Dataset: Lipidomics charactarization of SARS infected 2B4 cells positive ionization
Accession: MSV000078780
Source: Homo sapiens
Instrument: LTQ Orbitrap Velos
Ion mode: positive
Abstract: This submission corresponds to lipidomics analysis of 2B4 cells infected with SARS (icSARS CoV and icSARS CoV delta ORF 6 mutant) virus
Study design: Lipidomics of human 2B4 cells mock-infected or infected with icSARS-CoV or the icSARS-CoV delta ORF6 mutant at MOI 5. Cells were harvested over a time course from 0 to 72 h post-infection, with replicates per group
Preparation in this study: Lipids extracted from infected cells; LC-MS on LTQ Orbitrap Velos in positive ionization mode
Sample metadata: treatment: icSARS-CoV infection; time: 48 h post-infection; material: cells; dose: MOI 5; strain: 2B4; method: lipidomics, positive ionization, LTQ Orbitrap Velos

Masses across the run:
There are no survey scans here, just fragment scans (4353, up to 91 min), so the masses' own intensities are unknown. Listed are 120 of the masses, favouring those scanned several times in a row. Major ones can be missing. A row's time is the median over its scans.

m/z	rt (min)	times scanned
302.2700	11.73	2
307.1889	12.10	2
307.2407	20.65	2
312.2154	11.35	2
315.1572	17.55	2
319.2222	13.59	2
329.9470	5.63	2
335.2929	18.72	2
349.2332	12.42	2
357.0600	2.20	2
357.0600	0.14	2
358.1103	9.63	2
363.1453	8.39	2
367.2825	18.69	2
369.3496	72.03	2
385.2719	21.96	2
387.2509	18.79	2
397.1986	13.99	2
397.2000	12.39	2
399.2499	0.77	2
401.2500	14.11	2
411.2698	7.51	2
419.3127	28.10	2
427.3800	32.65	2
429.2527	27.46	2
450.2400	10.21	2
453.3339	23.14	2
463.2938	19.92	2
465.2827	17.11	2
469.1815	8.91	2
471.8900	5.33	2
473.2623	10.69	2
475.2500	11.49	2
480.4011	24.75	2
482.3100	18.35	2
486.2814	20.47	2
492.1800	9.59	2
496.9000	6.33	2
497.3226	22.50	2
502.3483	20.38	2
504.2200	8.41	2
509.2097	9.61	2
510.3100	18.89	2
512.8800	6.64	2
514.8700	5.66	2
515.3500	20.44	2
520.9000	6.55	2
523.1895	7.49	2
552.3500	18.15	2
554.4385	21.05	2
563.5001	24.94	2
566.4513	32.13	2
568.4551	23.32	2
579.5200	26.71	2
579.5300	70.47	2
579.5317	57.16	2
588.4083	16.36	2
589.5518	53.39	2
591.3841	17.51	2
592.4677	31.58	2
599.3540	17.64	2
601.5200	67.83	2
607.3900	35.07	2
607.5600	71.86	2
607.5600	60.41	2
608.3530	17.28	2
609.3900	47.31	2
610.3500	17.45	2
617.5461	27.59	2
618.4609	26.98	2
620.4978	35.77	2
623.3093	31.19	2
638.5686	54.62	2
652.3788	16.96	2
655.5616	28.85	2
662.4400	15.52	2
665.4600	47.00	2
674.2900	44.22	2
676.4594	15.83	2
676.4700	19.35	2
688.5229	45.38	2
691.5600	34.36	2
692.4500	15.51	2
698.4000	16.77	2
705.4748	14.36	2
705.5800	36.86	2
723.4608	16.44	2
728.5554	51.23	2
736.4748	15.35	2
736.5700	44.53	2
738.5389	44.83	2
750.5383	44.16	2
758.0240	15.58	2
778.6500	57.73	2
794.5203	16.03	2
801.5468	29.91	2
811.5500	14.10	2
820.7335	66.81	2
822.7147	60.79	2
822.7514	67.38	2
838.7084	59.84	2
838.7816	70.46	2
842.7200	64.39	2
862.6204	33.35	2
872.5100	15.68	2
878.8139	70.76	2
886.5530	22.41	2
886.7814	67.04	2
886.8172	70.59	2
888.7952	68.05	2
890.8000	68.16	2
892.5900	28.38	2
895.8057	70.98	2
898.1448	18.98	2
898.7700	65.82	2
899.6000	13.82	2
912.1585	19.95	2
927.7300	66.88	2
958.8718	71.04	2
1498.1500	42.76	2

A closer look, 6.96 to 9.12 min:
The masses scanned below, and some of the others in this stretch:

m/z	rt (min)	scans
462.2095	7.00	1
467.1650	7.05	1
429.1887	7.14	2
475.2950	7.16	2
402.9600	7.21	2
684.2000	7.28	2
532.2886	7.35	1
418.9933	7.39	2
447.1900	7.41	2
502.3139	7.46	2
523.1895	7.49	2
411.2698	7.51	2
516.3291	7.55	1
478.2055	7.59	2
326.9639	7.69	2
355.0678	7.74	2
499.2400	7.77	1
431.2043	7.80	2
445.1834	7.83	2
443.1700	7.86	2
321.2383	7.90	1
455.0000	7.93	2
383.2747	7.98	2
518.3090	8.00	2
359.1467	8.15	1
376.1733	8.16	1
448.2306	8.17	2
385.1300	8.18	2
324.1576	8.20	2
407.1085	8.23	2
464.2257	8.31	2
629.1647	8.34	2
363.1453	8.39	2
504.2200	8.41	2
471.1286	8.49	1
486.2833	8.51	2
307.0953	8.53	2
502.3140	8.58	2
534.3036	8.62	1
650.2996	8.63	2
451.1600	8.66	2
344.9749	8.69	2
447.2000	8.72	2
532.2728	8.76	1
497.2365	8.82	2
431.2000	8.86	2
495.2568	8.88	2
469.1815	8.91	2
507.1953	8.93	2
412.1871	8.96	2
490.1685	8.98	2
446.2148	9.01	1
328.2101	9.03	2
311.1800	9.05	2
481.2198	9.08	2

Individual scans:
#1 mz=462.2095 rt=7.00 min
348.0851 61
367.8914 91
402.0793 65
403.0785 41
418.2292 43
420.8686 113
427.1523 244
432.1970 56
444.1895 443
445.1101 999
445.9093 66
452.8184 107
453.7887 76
Tentative composition C24H32NO8+. This ion alone may not settle the call. Some main peaks are unassigned, so the spectrum may be mixed.

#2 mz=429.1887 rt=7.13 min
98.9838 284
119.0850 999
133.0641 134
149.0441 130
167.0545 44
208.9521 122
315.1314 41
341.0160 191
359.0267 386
Likely metal adduct ion. (p = 0.97)

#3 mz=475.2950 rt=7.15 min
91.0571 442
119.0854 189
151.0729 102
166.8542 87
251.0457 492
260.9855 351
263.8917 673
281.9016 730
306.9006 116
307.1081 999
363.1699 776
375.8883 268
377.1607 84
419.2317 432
Tentative composition C28H44O4P+. (p = 0.72).
Candidates for C28H43O4P [M+H]+, with the chance of each:
  34% bis(2,4-ditert-butylphenyl) hydrogen phosphate, CC(C)(C)c1ccc(OP(=O)(O)Oc2ccc(C(C)(C)C)cc2C(C)(C)C)c(C(C)(C)C)c1
  5% bis(3,5-ditert-butyl-4-hydroxyphenyl)phosphinic acid, CC(C)(C)c1cc(P(=O)(O)c2cc(C(C)(C)C)c(O)c(C(C)(C)C)c2)cc(C(C)(C)C)c1O
  3% bis(2,6-ditert-butylphenyl) hydrogen phosphate, CC(C)(C)c1cccc(C(C)(C)C)c1OP(=O)(O)Oc1c(C(C)(C)C)cccc1C(C)(C)C
  3% CC(C)(C)c1cc(-c2cc(C(C)(C)C)cc(C(C)(C)C)c2OP(O)O)c(O)c(C(C)(C)C)c1
  55% something else
Fragment ions:
  119.0854 C9H11+
  251.0457 C12H12O4P+
  307.1081 C16H20O4P+
  363.1699 C20H28O4P+
  419.2317 C24H36O4P+

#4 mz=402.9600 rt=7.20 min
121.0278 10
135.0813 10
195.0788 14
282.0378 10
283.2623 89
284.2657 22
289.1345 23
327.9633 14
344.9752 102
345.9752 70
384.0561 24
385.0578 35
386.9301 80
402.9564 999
Likely inorganic or metal-containing ion. This scan alone may not settle the call. (p = 0.77)

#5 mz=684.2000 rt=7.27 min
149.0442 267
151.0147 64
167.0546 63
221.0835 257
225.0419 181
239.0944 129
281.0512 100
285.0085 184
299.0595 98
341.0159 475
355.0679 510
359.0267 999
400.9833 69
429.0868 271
Likely siloxane background ion. (p = 0.95)

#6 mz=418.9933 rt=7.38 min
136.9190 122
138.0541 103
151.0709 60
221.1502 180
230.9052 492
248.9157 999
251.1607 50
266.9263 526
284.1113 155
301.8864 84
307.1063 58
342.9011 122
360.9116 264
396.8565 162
Likely inorganic or metal-containing ion. (p = 0.80)

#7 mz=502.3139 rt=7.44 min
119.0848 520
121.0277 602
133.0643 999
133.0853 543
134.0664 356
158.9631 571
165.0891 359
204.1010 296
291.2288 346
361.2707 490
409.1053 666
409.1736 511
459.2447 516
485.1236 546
Tentative composition C29H44NO6+. This scan alone may not settle the call. Some main peaks are unassigned, so the spectrum may be mixed.

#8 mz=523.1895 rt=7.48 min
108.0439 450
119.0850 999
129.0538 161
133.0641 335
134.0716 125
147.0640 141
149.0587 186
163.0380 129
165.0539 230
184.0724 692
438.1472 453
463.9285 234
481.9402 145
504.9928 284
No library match. No formula scored well. Fragments with one fitting formula: 119.0850 C9H11+, 108.0439 C6H6NO+.

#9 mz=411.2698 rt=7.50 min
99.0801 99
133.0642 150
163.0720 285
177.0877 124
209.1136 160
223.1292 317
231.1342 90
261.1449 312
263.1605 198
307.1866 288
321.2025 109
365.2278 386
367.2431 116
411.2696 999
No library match. No formula scored well. Neutral losses: C2H6O to 365.2278. Fragments with one fitting formula: 99.0801 C6H11O+.

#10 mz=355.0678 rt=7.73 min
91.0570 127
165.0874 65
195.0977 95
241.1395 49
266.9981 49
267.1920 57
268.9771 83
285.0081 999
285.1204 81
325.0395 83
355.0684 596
Likely siloxane background ion. (p = 0.95)

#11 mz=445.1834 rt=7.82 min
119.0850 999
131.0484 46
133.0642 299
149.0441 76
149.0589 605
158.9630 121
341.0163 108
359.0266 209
C24H29O8+; most likely C24H28O8 as [M+H]+. No structure assigned. (p = 0.90).
Fragment ions:
  119.0850 C9H11+
  131.0484 C9H7O+
  133.0642 C9H9O+
  149.0441 C5H9O5+
  149.0589 C9H9O2+

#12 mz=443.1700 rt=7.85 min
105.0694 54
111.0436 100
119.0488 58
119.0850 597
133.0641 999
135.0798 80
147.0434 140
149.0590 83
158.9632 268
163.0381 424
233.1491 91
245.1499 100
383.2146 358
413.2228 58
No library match. No formula scored well. Fragments with one fitting formula: 135.0798 C9H11O+, 119.0850 C9H11+, 111.0436 C6H7O2+, 105.0694 C8H9+.

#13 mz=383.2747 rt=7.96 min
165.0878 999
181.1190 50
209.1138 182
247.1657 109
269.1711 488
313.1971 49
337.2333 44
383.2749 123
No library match. Tentative formulas, best first: C20H40NaO5+ 0.10.

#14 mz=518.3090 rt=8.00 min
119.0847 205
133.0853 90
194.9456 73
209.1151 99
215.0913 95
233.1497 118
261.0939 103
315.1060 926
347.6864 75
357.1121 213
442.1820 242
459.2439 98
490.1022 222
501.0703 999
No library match. No formula scored well. Fragments with one fitting formula: 133.0853 C6H13O3+, 119.0847 C9H11+.

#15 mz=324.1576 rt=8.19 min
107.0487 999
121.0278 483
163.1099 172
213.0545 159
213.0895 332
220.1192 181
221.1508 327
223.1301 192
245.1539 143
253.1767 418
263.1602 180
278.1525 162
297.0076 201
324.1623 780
Tentative composition C20H22NO3+.

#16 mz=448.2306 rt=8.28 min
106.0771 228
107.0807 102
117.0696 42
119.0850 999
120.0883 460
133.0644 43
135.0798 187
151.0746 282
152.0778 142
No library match. No formula scored well. Fragments with one fitting formula: 135.0798 C9H11O+, 119.0850 C9H11+.

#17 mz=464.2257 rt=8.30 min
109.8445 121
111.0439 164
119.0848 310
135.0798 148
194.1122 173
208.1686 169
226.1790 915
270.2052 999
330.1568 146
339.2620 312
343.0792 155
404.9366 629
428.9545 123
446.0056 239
Tentative composition C24H34NO8+. This scan alone may not settle the call. (p = 0.71).
Fragment ions:
  111.0439 C6H7O2+
  119.0848 C9H11+
  135.0798 C9H11O+
  208.1686 C13H22NO+
  226.1790 C13H24NO2+
  270.2052 C15H28NO3+

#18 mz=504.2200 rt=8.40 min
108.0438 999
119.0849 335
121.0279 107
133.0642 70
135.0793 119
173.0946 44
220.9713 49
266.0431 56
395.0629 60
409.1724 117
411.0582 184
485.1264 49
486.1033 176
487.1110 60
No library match. Tentative formulas, best first: C26H34NO9+ 0.52. If C26H34NO9+: assigned product ions: 266.0431 C15H8NO4+, 173.0946 C12H13O+, 135.0793 C9H11O+, 133.0642 C9H9O+, 121.0279 C7H5O2+, 119.0849 C9H11+.

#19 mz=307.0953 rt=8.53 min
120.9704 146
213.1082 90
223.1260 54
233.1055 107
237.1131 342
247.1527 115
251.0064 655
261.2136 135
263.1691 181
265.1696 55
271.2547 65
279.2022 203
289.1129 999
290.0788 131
The ion is C19H15O4+. This scan alone may not settle the call. Some main peaks are unassigned, so the spectrum may be mixed.

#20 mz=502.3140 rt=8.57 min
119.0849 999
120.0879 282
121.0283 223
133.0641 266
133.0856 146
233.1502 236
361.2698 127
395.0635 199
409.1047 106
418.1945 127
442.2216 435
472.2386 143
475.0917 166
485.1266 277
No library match. No formula scored well. Fragments with one fitting formula: 133.0856 C6H13O3+, 119.0849 C9H11+.

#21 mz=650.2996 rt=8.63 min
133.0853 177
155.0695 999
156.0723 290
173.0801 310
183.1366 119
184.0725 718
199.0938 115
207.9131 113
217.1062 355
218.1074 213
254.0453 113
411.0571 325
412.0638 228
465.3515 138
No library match. No formula scored well. Fragments with one fitting formula: 155.0695 C8H11O3+, 133.0853 C6H13O3+. Possible markers: 133.0853 (polyethylene glycol unit).

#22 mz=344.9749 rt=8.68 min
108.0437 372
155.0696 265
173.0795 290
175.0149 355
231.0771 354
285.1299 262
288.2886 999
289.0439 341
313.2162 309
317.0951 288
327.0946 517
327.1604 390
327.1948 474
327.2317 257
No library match. No formula scored well. Fragments with one fitting formula: 108.0437 C6H6NO+.

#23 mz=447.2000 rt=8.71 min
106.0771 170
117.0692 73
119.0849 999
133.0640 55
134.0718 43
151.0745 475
C24H31O8+; most likely C24H30O8 as [M+H]+. No structure assigned. (p = 0.72).
Candidates for C24H30O8 [M+H]+, with the chance of each:
  13% COc1ccc(C2OC3COC(c4ccc(C)c(C)c4)OC3C(C(O)CO)O2)cc1OC
  9% COc1ccc(C2OCC3OC(c4ccc(C)c(C)c4)OC(C(O)CO)C3O2)cc1OC
  78% something else
Fragment ions:
  106.0771 C8H10+•
  117.0692 C9H9+
  119.0849 C9H11+
  133.0640 C9H9O+
  151.0745 C9H11O2+

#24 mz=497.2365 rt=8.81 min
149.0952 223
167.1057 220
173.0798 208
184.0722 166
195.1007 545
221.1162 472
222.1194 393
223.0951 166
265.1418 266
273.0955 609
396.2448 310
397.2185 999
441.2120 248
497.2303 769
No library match. No formula scored well. Fragments with one fitting formula: 149.0952 C10H13O+.

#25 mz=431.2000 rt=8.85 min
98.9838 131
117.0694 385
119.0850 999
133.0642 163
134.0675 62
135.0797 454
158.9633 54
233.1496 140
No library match. No formula scored well. Fragments with one fitting formula: 135.0797 C9H11O+, 119.0850 C9H11+, 117.0694 C9H9+.

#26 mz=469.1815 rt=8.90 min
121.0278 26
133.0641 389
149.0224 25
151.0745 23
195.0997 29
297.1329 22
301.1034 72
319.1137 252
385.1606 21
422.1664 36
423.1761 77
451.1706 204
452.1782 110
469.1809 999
Tentative composition C24H30NaO8+. This scan alone may not settle the call. (p = 0.66).
Fragment ions:
  121.0278 C7H5O2+
  133.0641 C9H9O+
  149.0224 C8H5O3+
  151.0745 C9H11O2+
  297.1329 C15H21O6+
  301.1034 C15H18NaO5+
  319.1137 C15H20NaO6+
  385.1606 C20H26NaO6+
  423.1761 C23H28NaO6+
  451.1706 C24H28NaO7+
  452.1782 C24H29NaO7+•
  469.1809 C24H30NaO8+ precursor

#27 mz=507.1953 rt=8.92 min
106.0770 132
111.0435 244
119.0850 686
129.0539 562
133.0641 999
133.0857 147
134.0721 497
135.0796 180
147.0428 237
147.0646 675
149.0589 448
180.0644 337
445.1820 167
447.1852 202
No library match. Tentative formulas, best first: C24H31N2O10+ 0.13. Fragments with one fitting formula: 147.0646 C6H11O4+, 135.0796 C9H11O+, 133.0857 C6H13O3+, 129.0539 C6H9O3+, 119.0850 C9H11+, 111.0435 C6H7O2+.

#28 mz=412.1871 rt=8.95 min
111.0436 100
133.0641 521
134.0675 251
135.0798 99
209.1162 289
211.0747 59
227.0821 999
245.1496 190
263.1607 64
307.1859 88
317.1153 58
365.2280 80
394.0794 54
Likely CC(C)(c1ccc(OCC(O)CO)cc1)c1ccc(OCC(O)CCl)cc1 (C21H27ClO5, [M+NH4]+). (p = 0.84).
Candidates for C21H27ClO5 [M+NH4]+, with the chance of each:
  84% CC(C)(c1ccc(OCC(O)CO)cc1)c1ccc(OCC(O)CCl)cc1
  16% something else
Fragment ions:
  111.0436 C6H7O2+
  133.0641 C9H9O+
  135.0798 C9H11O+
  209.1162 C12H17O3+
  211.0747 C14H11O2+
  227.0821 C12H16ClO2+

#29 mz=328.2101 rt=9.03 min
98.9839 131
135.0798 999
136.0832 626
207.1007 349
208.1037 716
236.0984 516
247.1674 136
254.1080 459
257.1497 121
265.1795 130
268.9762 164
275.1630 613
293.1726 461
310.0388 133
C17H30NO5+; most likely C17H26O5 as [M+NH4]+. No structure assigned.

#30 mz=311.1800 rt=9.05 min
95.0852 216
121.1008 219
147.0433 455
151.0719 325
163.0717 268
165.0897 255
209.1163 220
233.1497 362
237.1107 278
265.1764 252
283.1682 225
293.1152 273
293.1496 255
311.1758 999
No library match. No formula scored well. Fragments with one fitting formula: 121.1008 C9H13+, 95.0852 C7H11+.

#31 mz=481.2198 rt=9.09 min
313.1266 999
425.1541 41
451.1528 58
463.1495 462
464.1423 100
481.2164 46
C28H33O7+; most likely C28H32O7 as [M+H]+. No structure assigned. (p = 0.87). Likely class: Benzene and substituted derivatives. This scan alone may not settle the call.
Candidates for C28H32O7 [M+H]+, with the chance of each:
  16% CC(C)(c1ccc(OCC(O)CO)cc1)c1ccc(OCC(O)COc2ccc(C=O)cc2)cc1 (in silico)
  84% something else
Fragment ions:
  313.1266 C15H21O7+
  481.2164 C28H33O7+ precursor

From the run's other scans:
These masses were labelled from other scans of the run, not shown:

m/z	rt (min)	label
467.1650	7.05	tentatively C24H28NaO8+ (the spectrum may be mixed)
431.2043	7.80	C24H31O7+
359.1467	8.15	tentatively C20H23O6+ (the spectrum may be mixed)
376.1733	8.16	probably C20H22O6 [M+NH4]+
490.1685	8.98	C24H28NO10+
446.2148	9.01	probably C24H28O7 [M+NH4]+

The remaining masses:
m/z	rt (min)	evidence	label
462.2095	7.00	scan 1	tentatively C24H32NO8+ (the spectrum may be mixed)
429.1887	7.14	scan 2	probably a metal adduct ion
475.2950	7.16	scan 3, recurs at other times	tentatively C28H44O4P+ (perhaps background, or a peak's tail)
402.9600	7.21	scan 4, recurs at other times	probably an inorganic or metal-containing ion (perhaps background, or a peak's tail)
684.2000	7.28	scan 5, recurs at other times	probably a siloxane background ion (perhaps background, or a peak's tail)
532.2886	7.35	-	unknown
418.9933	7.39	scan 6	probably an inorganic or metal-containing ion
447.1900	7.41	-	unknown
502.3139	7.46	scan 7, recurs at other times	tentatively C29H44NO6+ (the spectrum may be mixed) (perhaps background, or a peak's tail)
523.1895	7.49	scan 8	unknown
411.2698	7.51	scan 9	unknown
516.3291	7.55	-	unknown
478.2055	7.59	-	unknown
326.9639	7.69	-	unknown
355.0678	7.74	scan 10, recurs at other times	probably a siloxane background ion (perhaps background, or a peak's tail)
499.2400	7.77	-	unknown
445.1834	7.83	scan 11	probably C24H28O8 [M+H]+
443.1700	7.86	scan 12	unknown
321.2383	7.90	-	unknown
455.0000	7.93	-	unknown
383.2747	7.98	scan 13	unknown
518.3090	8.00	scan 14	unknown
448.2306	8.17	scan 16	unknown
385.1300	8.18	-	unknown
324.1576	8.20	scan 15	tentatively C20H22NO3+
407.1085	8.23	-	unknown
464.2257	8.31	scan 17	tentatively C24H34NO8+
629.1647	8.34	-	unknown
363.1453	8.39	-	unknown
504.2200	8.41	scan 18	unknown
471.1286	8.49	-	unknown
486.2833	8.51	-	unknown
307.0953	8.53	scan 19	probably C19H15O4+ (the spectrum may be mixed)
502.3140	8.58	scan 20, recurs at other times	unknown (perhaps background, or a peak's tail)
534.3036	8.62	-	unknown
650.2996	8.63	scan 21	unknown
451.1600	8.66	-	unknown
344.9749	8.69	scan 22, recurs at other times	unknown (perhaps background, or a peak's tail)
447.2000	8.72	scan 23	probably C24H30O8 [M+H]+
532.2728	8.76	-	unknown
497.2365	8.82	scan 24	unknown
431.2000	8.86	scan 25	unknown
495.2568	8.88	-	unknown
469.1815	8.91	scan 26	tentatively C24H30NaO8+
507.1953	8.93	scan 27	unknown
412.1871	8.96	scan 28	likely CC(C)(c1ccc(OCC(O)CO)cc1)c1ccc(OCC(O)CCl)cc1, C21H27ClO5 [M+NH4]+
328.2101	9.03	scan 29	probably C17H26O5 [M+NH4]+
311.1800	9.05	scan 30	unknown
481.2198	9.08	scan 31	probably C28H32O7 [M+H]+